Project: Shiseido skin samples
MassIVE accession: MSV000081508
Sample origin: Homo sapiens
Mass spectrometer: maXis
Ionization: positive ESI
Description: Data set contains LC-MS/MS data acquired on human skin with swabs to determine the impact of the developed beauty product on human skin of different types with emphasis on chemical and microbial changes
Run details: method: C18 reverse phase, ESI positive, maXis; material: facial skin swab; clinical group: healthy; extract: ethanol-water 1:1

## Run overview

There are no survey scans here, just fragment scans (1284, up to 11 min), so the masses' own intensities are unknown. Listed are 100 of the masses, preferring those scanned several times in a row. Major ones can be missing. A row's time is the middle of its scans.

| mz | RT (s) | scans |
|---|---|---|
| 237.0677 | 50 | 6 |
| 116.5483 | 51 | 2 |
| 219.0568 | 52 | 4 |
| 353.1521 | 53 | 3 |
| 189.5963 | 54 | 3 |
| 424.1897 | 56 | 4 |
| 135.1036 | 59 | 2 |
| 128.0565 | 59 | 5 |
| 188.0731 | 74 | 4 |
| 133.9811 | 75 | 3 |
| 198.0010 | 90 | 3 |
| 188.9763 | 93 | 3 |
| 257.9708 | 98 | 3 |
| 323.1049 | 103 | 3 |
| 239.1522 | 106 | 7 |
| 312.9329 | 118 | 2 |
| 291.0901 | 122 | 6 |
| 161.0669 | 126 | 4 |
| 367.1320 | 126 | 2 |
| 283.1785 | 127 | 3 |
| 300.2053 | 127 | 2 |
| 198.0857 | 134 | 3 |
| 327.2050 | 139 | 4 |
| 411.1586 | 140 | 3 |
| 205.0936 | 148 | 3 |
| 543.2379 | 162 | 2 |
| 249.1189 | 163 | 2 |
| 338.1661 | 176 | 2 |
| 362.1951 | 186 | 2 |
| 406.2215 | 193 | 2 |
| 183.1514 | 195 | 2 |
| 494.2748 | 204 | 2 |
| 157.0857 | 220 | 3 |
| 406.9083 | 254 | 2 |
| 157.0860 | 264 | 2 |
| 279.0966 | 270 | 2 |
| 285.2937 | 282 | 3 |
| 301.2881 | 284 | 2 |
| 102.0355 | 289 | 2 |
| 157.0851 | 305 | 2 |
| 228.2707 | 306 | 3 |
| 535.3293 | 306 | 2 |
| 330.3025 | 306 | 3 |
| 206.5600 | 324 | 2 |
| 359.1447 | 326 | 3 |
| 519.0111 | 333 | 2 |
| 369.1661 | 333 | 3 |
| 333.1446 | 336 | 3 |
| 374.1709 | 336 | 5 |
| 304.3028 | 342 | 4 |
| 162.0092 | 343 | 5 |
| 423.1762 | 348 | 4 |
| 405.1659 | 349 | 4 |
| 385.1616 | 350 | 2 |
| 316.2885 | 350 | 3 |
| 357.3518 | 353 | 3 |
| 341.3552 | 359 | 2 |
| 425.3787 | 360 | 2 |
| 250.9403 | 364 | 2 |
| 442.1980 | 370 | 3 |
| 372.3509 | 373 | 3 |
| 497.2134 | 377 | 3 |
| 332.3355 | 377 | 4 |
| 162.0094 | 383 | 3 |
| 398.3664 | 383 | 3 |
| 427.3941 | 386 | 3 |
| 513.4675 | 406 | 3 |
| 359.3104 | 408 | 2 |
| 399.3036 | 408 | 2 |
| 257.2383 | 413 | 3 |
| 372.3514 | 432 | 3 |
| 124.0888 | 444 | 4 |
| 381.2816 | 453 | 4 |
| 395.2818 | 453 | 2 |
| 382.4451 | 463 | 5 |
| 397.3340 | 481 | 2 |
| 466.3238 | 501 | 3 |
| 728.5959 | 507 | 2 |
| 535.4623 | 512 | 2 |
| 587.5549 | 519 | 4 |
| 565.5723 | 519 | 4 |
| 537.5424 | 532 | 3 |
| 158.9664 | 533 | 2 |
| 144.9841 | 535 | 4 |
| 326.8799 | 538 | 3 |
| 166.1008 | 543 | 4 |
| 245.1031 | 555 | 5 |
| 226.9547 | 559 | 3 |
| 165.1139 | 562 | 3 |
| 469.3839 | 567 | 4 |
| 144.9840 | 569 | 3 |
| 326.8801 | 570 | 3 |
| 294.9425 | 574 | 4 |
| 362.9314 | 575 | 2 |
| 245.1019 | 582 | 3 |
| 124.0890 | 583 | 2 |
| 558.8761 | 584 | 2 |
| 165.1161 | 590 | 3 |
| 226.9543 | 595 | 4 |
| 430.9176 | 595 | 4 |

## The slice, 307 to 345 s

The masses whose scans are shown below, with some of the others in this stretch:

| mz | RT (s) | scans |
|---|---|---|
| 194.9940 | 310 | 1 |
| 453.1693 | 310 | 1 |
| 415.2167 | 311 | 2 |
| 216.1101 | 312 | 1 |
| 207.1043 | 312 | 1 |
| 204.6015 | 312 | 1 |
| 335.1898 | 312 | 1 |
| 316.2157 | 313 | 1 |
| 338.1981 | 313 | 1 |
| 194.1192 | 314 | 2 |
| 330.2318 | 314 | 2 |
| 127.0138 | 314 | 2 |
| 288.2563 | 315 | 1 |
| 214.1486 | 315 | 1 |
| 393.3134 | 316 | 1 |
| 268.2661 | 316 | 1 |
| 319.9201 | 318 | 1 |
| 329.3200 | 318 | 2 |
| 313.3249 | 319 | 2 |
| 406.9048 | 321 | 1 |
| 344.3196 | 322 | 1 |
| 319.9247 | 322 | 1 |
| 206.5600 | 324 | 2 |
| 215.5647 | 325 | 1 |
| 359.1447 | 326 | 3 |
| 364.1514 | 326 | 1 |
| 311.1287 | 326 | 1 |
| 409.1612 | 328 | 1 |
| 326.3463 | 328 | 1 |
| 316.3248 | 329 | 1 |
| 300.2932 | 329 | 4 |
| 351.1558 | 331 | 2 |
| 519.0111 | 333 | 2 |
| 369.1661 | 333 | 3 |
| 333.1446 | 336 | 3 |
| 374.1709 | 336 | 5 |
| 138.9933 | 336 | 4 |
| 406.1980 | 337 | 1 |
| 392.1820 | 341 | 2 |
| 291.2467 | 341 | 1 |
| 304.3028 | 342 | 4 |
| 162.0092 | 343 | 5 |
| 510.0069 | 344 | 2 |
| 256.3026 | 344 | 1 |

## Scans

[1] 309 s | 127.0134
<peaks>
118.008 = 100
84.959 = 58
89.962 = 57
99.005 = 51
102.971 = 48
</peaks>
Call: Reads as inorganic or metal-containing ion. This scan alone may not settle the call. (p = 0.68)

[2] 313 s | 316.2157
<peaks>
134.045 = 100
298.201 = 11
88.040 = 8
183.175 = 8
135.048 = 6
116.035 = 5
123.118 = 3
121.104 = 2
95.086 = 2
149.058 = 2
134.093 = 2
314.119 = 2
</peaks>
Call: Ion formula probably C16H30NO5+. (p = 0.80).
Peak formulas, by exact mass: 88.040 C3H6NO2+; 116.035 C4H6NO3+; 134.045 C4H8NO4+; 183.175 C12H23O+; 298.201 C16H28NO4+ (loss of H2O)

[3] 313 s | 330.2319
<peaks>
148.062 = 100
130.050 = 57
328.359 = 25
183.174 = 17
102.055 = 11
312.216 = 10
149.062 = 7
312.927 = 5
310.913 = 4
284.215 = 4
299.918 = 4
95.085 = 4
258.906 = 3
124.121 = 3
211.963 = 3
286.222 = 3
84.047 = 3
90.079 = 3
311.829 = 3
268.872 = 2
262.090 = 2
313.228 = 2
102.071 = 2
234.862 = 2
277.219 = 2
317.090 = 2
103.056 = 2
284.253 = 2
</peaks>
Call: Ion formula probably C17H32NO5+. (p = 0.80).
Peak formulas, by exact mass: 102.055 C4H8NO2+; 130.050 C5H8NO3+; 148.062 C5H10NO4+; 183.174 C12H23O+; 312.216 C17H30NO4+ (loss of H2O)

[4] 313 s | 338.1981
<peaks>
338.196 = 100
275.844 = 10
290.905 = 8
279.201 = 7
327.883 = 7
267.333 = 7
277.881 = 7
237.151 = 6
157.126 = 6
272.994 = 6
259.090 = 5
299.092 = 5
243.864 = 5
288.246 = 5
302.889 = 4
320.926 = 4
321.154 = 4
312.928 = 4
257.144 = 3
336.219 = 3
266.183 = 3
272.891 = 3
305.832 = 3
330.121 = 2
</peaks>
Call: Ion formula probably C16H29NNaO5+. This ion alone may not settle the call.

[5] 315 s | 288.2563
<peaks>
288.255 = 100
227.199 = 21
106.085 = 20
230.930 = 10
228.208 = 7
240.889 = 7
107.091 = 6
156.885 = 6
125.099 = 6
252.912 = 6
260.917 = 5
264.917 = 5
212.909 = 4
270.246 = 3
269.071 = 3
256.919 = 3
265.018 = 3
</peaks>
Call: Tentatively Lauryl diethanolamide, CCCCCCCCCCCC(=O)N(CCO)CCO or a related isomer (C16H33NO3, [M+H]+).

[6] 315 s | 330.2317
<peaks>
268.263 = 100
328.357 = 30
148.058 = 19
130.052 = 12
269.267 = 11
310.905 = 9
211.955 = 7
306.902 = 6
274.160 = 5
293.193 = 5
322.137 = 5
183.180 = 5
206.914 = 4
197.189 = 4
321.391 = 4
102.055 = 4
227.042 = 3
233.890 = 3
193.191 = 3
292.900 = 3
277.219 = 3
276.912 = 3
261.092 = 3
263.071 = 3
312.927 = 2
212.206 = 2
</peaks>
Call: Ion formula probably C17H32NO5+. This scan alone may not settle the call. Some main peaks are unassigned, so the spectrum may be mixed.

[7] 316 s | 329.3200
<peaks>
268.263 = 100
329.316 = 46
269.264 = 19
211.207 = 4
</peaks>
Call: Likely N,N-dimethyl-3-(tetradecanoylamino)propan-1-amine oxide, CCCCCCCCCCCCCC(=O)NCCC[N+](C)(C)[O-] or a close isomer (C19H40N2O2, [M+H]+). (p = 0.80). Likely class: Fatty Acyls.
Peak formulas, by exact mass: 211.207 C14H27O+; 268.263 C17H34NO+ (loss of C2H7NO); 329.316 C19H41N2O2+ (precursor)

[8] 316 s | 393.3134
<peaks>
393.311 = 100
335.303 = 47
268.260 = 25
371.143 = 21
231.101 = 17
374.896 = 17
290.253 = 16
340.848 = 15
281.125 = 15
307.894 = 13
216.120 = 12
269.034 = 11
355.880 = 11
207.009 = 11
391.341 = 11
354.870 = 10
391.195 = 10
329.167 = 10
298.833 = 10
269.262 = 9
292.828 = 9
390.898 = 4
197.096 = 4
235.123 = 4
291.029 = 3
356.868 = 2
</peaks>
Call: Ion formula probably C21H42N2NaO3+. This scan alone may not settle the call.

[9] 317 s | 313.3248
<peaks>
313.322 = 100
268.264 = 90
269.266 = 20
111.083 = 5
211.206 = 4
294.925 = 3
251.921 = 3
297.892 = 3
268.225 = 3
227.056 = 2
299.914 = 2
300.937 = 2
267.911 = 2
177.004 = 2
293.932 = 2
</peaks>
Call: Ion formula probably C19H41N2O+. This scan alone may not settle the call. (p = 0.67).
Candidates for C19H40N2O [M+H]+, with the chance of each: 0.12 N-[3-(dimethylamino)propyl]tetradecanamide, CCCCCCCCCCCCCC(=O)NCCCN(C)C; 0.06 N-[2-(dimethylamino)ethyl]pentadecanamide, CCCCCCCCCCCCCCC(=O)NCCN(C)C; 0.82 none of these
Peak formulas, by exact mass: 268.264 C17H34NO+ (loss of C2H7N); 313.322 C19H41N2O+ (precursor)

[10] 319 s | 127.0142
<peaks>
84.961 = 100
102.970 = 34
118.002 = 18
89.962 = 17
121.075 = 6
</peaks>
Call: Reads as inorganic or metal-containing ion. This scan alone may not settle the call. (p = 0.64)

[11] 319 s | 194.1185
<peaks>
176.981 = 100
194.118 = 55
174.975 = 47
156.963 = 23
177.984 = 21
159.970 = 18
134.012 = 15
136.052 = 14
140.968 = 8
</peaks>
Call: Ion formula probably C11H16NO2+. Some main peaks are unassigned, so the spectrum may be mixed.

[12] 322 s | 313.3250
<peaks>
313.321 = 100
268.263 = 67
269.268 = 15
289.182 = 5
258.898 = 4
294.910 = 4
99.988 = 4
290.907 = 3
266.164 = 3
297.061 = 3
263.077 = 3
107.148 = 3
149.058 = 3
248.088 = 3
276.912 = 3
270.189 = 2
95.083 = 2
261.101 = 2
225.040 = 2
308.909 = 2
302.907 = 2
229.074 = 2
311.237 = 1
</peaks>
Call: Ion formula probably C19H41N2O+. This scan alone may not settle the call. (p = 0.66).
Candidates for C19H40N2O [M+H]+, with the chance of each: 0.12 N-[3-(dimethylamino)propyl]tetradecanamide, CCCCCCCCCCCCCC(=O)NCCCN(C)C; 0.06 N-[2-(dimethylamino)ethyl]pentadecanamide, CCCCCCCCCCCCCCC(=O)NCCN(C)C; 0.82 none of these
Peak formulas, by exact mass: 268.263 C17H34NO+ (loss of C2H7N); 313.321 C19H41N2O+ (precursor)

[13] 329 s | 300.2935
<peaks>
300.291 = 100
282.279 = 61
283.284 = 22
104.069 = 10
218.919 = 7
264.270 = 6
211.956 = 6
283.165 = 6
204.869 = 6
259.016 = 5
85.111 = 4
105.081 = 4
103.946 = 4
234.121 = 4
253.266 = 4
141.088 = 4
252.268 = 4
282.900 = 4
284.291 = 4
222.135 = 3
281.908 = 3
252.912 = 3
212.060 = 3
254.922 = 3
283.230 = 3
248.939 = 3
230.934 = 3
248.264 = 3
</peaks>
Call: C18H38NO2+; most likely C18H37NO2 as [M+H]+. No structure assigned. This scan alone may not settle the call. (p = 0.82).
Peak formulas, by exact mass: 104.069 C4H10NO2+; 252.268 C17H34N+ (loss of CH4O2); 264.270 C18H34N+ (loss of 2 H2O); 282.279 C18H36NO+ (loss of H2O); 300.291 C18H38NO2+ (precursor)

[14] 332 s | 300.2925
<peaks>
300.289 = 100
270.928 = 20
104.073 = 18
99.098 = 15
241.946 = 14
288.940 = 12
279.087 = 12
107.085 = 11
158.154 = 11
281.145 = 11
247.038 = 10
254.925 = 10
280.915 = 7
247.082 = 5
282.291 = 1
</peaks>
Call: Ion formula probably C18H38NO2+. This scan alone may not settle the call.

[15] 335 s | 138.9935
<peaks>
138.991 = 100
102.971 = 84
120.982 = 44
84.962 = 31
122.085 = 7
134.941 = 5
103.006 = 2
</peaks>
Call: Probably not a sample metabolite as such: calcium adduct ion, CaCH7O5+. (p = 0.79)

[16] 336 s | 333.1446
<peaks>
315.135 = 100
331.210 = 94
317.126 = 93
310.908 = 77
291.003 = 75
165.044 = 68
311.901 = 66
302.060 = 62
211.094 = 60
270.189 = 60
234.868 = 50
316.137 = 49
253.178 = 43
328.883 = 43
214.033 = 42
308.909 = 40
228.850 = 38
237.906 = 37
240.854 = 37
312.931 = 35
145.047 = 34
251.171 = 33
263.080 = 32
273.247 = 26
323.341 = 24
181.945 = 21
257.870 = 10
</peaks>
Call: Neutral losses: H2O to 315.135, HPO3 to 253.178. No confident formula. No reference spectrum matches.

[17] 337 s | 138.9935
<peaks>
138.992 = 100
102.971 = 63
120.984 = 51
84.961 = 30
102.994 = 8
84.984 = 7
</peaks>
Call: Probably not a sample metabolite as such: calcium adduct ion, CaCH7O5+. (p = 0.79)

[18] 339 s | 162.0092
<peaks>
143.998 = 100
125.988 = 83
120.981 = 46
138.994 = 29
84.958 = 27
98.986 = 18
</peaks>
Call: Reads as inorganic or metal-containing ion. (p = 0.80)

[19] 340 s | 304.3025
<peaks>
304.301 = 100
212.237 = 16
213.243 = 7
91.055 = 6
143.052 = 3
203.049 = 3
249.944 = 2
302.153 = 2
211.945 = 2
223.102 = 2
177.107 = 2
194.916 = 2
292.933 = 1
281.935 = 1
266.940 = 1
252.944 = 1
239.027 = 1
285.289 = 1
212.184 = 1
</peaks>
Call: Likely Benzododecinium, CCCCCCCCCCCC[N+](C)(C)Cc1ccccc1 or a close isomer (C21H38N, [M]+).

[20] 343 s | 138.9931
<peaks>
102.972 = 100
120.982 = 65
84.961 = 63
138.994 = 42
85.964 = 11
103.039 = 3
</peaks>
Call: Probably not a sample metabolite as such: calcium adduct ion, CaCH7O5+. (p = 0.79)

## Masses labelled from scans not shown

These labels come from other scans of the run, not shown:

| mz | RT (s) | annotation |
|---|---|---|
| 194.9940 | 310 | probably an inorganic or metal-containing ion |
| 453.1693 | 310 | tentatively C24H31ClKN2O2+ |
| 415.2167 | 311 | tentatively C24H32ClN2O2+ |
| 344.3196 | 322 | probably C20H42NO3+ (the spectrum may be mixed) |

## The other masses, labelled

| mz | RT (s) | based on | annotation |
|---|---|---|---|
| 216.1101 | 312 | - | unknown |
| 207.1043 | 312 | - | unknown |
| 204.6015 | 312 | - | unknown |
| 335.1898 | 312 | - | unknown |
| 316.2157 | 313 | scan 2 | tentatively C16H30NO5+ |
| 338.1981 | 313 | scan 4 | tentatively C16H29NNaO5+ |
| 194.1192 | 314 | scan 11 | tentatively C11H16NO2+ (the spectrum may be mixed) |
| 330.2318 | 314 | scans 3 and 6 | tentatively C17H32NO5+ |
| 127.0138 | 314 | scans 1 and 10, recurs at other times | probably an inorganic or metal-containing ion (perhaps background, or a peak's tail) |
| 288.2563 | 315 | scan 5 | tentatively Lauryl diethanolamide or an isomer, C16H33NO3 [M+H]+, usually a lab contaminant |
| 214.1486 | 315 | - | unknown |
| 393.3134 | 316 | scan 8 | tentatively C21H42N2NaO3+ |
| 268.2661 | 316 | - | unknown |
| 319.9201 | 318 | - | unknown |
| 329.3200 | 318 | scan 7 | likely N,N-dimethyl-3-(tetradecanoylamino)propan-1-amine oxide or an isomer, C19H40N2O2 [M+H]+, usually a lab contaminant |
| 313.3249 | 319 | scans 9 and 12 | tentatively C19H41N2O+ |
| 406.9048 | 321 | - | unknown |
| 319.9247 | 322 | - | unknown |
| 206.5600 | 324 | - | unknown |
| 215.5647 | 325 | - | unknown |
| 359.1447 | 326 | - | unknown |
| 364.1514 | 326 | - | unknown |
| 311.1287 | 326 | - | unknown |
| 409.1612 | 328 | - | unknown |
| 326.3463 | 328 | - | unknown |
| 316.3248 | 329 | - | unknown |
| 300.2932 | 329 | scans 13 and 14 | probably C18H37NO2 [M+H]+ |
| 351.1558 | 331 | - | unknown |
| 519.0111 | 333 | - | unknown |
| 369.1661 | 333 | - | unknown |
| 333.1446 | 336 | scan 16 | unknown |
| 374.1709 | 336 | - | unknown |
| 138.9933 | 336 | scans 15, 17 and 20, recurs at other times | probably a calcium adduct ion (perhaps background, or a peak's tail) |
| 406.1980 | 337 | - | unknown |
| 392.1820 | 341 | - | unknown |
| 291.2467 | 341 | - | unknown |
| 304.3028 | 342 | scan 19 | likely Benzododecinium or an isomer, C21H38N [M]+, usually a lab contaminant |
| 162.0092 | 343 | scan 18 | probably an inorganic or metal-containing ion |
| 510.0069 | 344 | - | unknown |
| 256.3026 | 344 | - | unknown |